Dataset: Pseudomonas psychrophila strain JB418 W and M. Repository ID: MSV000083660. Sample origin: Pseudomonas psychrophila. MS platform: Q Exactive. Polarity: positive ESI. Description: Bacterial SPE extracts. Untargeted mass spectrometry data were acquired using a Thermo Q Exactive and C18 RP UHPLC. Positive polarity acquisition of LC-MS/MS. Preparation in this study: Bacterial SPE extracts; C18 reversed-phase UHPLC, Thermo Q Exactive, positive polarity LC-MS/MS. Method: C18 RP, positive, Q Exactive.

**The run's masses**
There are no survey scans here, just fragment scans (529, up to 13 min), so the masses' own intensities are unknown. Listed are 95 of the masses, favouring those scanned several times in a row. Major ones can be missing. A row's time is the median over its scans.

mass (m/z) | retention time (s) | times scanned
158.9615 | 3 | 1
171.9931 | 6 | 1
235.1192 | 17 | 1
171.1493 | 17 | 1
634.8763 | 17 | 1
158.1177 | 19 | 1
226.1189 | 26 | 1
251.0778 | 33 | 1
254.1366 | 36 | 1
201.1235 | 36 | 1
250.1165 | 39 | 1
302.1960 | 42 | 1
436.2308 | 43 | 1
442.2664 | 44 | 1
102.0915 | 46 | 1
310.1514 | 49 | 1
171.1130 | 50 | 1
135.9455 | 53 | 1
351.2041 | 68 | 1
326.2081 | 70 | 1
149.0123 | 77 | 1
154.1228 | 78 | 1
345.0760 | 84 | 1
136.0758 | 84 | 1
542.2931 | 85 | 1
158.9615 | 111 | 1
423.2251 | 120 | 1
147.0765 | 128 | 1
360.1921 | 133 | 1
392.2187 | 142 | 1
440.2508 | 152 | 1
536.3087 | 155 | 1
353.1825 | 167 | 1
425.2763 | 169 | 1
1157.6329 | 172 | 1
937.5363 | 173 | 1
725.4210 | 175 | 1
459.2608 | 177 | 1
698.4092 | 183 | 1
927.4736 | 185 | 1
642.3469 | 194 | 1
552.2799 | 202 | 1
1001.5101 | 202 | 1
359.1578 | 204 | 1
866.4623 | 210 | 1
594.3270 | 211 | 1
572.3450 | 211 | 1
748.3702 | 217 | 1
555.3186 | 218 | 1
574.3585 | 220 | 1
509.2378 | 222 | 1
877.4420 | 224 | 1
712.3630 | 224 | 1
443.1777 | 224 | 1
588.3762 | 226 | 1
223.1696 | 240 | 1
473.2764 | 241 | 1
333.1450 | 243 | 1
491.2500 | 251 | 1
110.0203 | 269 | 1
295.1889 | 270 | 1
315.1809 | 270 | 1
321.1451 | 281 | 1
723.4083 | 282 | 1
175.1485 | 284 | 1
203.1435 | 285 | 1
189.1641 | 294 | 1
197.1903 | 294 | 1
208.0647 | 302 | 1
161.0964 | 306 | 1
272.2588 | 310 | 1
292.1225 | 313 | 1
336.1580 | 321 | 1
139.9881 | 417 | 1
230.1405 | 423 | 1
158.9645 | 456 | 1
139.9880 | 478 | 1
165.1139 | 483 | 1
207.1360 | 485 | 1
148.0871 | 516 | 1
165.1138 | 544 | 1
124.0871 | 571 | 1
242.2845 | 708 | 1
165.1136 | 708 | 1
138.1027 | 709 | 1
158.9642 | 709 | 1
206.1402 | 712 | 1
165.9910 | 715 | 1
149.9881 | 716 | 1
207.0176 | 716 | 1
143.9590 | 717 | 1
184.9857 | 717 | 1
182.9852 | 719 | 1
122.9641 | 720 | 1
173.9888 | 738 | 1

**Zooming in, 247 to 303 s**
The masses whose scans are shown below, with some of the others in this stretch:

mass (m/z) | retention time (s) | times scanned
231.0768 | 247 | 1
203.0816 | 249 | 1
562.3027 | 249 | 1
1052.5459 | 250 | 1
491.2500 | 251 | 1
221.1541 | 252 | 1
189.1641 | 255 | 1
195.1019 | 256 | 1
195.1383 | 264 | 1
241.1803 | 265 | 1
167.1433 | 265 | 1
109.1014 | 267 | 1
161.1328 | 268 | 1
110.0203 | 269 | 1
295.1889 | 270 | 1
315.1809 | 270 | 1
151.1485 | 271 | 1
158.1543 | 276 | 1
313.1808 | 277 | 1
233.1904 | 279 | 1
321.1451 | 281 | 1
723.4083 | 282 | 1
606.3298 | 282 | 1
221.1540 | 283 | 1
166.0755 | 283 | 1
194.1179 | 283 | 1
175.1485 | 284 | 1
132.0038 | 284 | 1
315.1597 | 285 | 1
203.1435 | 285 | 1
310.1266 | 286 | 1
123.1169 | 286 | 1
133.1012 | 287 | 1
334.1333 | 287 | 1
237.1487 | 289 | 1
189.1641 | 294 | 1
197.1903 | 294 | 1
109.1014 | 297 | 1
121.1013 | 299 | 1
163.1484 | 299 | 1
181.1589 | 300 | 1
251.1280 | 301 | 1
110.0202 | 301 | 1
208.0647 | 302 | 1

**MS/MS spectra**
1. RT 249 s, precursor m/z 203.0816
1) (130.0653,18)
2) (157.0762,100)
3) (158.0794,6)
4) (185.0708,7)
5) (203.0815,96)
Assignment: Assigned product ions: 185.0708 C11H9N2O+, 157.0762 C10H9N2+, 130.0653 C9H8N+. The ion is C11H11N2O2+. Confidence 1.00.
Possible structures for C11H10N2O2 [M+H]+ (probability):
  Imino-tryptophan, N=C(Cc1c[nH]c2ccccc12)C(=O)O: 0.11
  other: 0.89

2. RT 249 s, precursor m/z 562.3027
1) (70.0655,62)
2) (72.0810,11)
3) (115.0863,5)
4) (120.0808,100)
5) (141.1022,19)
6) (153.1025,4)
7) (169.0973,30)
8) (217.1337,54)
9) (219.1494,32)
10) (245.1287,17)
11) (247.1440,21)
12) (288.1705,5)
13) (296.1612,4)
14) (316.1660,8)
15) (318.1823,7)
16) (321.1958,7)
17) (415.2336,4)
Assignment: Assigned product ions: 219.1494 C13H19N2O+, 217.1337 C13H17N2O+, 120.0808 C8H10N+, 70.0655 C4H8N+. Ion C31H40N5O5+, likely [M+H]+ of C31H39N5O5; structure open. Confidence 0.99. Class: Carboxylic acids and derivatives.

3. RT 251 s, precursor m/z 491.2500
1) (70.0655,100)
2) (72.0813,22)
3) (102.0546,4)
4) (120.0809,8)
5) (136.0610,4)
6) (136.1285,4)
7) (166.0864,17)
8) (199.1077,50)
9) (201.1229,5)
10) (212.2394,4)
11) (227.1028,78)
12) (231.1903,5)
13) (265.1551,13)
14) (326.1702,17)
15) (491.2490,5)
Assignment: Assigned product ions: 265.1551 C14H21N2O3+, 227.1028 C10H15N2O4+, 199.1077 C9H15N2O3+, 166.0864 C9H12NO2+, 72.0813 C4H10N+, 70.0655 C4H8N+. Ion C24H35N4O7+, likely [M+H]+ of C24H34N4O7; structure open. Confidence 1.00. Class: Polypeptides.
Possible structures for C24H34N4O7 [M+H]+ (probability):
  CC(C)C(NC(=O)C(CCC(=O)O)NC(=O)C1CCCN1)C(=O)NC(Cc1ccccc1)C(=O)O (in silico): 0.22
  other: 0.78

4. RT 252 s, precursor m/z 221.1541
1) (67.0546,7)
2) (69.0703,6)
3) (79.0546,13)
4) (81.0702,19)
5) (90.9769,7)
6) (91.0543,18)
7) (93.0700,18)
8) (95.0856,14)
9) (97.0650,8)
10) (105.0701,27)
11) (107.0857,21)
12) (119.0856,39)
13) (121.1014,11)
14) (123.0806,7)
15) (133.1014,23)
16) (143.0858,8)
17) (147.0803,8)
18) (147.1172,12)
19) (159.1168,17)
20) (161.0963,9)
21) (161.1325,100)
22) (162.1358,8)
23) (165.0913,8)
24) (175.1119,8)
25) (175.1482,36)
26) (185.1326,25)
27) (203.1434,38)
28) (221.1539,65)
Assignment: Fragments: 203.1434 C14H19O+, 161.1325 C12H17+, 119.0856 C9H11+. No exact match. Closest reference: Walleminone, C=C1CC(O)C(O)C(C)C(=O)CC2C1CC2(C)C ([M+H-H2O]+ 235.1693), shifted by -14.0157 (-CH2). Ion formula C14H21O2+. The scaffold is a hypothesis.

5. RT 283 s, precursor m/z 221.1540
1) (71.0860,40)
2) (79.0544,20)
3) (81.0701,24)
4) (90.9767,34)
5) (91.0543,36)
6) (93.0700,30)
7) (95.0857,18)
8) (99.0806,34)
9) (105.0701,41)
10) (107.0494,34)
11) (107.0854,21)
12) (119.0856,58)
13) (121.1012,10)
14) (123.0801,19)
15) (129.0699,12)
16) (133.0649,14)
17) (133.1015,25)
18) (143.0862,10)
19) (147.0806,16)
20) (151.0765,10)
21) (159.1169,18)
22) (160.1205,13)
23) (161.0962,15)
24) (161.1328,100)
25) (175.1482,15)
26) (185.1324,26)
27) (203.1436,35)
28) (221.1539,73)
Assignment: Assigned ions: 203.1436 C14H19O+, 161.1328 C12H17+, 119.0856 C9H11+, 105.0701 C8H9+, 91.0543 C7H7+, 71.0860 C5H11+. Ion C14H21O2+, likely [M+H]+ of C14H20O2; structure open. Confidence 0.81.

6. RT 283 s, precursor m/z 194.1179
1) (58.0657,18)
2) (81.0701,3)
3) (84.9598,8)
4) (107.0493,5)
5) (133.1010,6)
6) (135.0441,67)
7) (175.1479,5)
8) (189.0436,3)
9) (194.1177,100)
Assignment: Fragment formulas: 135.0441 C8H7O2+, 133.1010 C10H13+, 107.0493 C7H7O+, 81.0701 C6H9+, 58.0657 C3H8N+. The ion is C11H16NO2+. Confidence 1.00.

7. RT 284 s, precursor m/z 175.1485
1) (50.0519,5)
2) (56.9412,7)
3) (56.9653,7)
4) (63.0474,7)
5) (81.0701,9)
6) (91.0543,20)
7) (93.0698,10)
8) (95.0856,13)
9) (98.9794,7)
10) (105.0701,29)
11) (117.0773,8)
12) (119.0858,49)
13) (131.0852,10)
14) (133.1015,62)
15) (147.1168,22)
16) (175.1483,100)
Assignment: Assigned ions: 133.1015 C10H13+, 119.0858 C9H11+, 105.0701 C8H9+. The ion is C13H19+. Confidence 1.00.
Possible structures for C13H20O [M+H-H2O]+ (probability):
  2,5,5-trimethyl-1,3,6,7-tetrahydronaphthalen-2-ol, CC1(O)CC=C2C(=CCCC2(C)C)C1: 0.12
  CC1=CC2=CC(O)CC(C)(C)C2CC1 (in silico): 0.03
  other: 0.85

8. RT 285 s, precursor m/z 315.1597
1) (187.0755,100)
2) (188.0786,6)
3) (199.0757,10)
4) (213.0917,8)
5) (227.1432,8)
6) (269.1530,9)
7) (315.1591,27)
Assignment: Assigned ions: 269.1530 C18H21O2+, 227.1432 C16H19O+, 213.0917 C14H13O2+, 199.0757 C13H11O2+, 187.0755 C12H11O2+. Tentatively CC(=O)c1ccc2c(c1)C(=O)CC1C(C)(C(=O)O)CCCC21C (C19H22O4, [M+H]+). Confidence 0.59. Class: Prenol lipids.
Possible structures for C19H22O4 [M+H]+ (probability):
  CC(=O)c1ccc2c(c1)C(=O)CC1C(C)(C(=O)O)CCCC21C: 0.59
  other: 0.41

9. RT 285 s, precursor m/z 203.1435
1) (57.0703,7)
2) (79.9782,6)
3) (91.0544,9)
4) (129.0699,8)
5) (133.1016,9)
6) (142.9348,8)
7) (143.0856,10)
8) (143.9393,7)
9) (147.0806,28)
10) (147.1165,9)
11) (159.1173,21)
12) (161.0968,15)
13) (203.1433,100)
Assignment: Comes out with scan 5, and together they fit one molecule, C14H20O2, as [M+H]+ there and [M+H-H2O]+ here. That would make the ion C14H19O+.
Possible structures for C14H18O [M+H]+ (probability):
  (4-tert-butylphenyl)-cyclopropylmethanone, CC(C)(C)c1ccc(C(=O)C2CC2)cc1: 0.34
  other: 0.66

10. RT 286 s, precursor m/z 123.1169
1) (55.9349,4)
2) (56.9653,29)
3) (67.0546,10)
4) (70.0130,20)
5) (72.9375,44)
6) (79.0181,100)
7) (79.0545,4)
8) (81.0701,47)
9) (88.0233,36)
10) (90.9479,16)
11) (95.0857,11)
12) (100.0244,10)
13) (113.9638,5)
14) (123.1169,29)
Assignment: Neutral losses: C2H4 to 95.0857, C3H6 to 81.0701. Fragment formulas: 95.0857 C7H11+, 81.0701 C6H9+, 79.0545 C6H7+, 67.0546 C5H7+. The ion is C9H15+. Much of the strong signal is not assigned to this ion.

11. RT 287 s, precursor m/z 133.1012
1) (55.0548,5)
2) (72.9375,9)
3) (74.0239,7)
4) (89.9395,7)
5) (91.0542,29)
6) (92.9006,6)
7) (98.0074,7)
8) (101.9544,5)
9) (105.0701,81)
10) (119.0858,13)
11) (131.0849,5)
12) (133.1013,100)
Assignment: Assigned product ions: 119.0858 C9H11+, 105.0701 C8H9+, 91.0542 C7H7+. The ion is C10H13+. Confidence 1.00.

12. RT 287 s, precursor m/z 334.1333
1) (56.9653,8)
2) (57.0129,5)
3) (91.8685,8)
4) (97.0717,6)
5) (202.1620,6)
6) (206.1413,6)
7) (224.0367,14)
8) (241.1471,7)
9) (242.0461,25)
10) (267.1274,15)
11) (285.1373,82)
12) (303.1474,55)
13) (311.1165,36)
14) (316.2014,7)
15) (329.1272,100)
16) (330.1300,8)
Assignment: Reads as metal adduct ion. Confidence 0.50.

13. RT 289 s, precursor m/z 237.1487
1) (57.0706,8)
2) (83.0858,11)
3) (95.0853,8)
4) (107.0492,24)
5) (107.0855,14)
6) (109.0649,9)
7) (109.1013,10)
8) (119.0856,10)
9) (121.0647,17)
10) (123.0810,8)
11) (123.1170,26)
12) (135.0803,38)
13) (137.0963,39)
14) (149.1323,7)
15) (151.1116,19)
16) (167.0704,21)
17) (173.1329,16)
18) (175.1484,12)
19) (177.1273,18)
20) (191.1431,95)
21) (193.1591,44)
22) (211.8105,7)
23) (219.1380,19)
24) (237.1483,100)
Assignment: Fragment formulas: 193.1591 C13H21O+, 191.1431 C13H19O+, 137.0963 C9H13O+, 135.0803 C9H11O+. The ion is C14H21O3+. Confidence 1.00.

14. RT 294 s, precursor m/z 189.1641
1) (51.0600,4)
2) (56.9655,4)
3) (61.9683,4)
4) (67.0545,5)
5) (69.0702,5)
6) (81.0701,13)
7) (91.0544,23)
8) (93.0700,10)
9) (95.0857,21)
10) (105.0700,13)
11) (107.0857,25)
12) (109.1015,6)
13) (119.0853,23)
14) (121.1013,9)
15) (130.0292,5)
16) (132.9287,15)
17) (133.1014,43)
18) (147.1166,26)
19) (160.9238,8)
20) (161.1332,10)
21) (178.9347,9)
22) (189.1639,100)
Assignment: The ion is C14H21+. Confidence 1.00.

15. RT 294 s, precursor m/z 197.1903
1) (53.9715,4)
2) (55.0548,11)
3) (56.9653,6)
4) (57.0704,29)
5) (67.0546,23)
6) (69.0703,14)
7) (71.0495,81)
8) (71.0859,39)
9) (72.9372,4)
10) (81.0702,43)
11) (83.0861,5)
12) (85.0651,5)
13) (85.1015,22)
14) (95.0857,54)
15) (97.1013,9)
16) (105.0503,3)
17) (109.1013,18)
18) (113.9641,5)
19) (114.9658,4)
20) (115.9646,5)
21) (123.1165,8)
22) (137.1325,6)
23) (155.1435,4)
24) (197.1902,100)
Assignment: Fragments: 95.0857 C7H11+, 81.0702 C6H9+, 71.0495 C4H7O+. The ion is C13H25O+. Confidence 1.00.

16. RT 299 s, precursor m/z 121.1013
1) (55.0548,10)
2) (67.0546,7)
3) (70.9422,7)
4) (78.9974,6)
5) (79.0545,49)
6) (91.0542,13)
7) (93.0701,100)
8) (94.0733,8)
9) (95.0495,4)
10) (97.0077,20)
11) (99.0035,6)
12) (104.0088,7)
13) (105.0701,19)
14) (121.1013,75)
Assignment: Assigned product ions: 93.0701 C7H9+, 79.0545 C6H7+. The ion is C9H13+. Confidence 1.00.

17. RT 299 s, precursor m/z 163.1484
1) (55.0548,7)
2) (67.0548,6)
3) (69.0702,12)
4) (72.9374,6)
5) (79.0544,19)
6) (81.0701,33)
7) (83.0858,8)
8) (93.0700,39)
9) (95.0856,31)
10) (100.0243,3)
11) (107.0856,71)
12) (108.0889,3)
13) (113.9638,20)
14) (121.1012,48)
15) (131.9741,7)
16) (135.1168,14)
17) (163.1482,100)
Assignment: Assigned ions: 121.1012 C9H13+, 107.0856 C8H11+, 93.0700 C7H9+, 81.0701 C6H9+. The ion is C12H19+. Confidence 0.99.

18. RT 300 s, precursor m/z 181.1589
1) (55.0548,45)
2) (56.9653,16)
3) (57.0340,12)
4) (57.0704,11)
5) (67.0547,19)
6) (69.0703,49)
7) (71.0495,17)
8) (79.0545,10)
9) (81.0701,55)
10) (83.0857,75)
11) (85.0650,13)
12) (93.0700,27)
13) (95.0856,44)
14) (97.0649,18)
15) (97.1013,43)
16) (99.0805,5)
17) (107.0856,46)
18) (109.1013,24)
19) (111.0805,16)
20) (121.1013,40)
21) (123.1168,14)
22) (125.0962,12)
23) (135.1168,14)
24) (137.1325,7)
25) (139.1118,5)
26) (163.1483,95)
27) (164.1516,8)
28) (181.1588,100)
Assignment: Peaks explained: 163.1483 C12H19+, 83.0857 C6H11+, 81.0701 C6H9+, 69.0703 C5H9+. The ion is C12H21O+. Confidence 1.00.

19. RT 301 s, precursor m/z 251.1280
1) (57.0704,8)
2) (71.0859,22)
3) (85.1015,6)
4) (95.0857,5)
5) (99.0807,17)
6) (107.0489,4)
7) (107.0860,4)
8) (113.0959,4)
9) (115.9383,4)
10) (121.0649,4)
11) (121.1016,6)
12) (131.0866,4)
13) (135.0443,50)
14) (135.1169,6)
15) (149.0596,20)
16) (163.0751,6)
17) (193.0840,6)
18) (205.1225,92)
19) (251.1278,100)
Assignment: Peaks explained: 205.1225 C13H17O2+, 135.0443 C8H7O2+, 71.0859 C5H11+. Ion C14H19O4+, likely [M+H]+ of C14H18O4; structure open. Confidence 0.87.

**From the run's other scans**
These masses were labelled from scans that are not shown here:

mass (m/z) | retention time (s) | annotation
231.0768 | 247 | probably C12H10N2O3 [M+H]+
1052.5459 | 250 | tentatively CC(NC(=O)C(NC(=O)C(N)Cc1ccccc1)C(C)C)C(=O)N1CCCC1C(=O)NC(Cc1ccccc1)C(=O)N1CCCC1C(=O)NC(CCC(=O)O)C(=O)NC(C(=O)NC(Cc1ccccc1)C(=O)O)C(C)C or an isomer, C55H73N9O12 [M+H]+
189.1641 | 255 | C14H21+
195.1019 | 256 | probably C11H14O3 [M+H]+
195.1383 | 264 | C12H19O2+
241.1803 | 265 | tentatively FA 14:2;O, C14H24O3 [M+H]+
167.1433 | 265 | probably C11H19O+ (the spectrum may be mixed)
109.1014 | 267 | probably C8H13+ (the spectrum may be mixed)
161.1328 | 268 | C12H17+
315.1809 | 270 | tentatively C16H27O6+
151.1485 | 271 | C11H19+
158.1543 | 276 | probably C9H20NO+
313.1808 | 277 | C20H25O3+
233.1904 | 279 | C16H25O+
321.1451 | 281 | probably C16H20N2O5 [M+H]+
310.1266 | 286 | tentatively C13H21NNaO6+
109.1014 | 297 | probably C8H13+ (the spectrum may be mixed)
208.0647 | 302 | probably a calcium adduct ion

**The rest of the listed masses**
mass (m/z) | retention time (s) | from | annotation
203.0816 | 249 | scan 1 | C11H11N2O2+
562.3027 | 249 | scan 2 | probably C31H39N5O5 [M+H]+
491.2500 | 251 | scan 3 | probably C24H34N4O7 [M+H]+
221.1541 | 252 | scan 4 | C14H21O2+
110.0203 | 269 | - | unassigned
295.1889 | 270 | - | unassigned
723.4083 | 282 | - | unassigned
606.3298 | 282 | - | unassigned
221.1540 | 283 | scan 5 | probably C14H20O2 [M+H]+
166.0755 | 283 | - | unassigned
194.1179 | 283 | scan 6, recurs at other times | C11H16NO2+ (perhaps background, or a peak's tail)
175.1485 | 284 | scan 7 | C13H19+
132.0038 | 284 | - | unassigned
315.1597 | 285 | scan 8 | tentatively CC(=O)c1ccc2c(c1)C(=O)CC1C(C)(C(=O)O)CCCC21C, C19H22O4 [M+H]+
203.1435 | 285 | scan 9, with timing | probably [M+H-H2O]+ of the molecule that gives 221.1540 (C14H20O2)
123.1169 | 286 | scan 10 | probably C9H15+ (the spectrum may be mixed)
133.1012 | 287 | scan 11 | C10H13+
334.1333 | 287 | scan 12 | probably a metal adduct ion
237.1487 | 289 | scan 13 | C14H21O3+
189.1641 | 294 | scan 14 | C14H21+
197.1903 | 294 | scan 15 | C13H25O+
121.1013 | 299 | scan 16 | C9H13+
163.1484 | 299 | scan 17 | C12H19+
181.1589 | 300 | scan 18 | C12H21O+
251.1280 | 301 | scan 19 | probably C14H18O4 [M+H]+
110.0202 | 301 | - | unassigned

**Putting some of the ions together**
- At 283 s, 2 masses probably come from one molecule, C14H20O2: 221.1540 [M+H]+ and 203.1435 [M+H-H2O]+.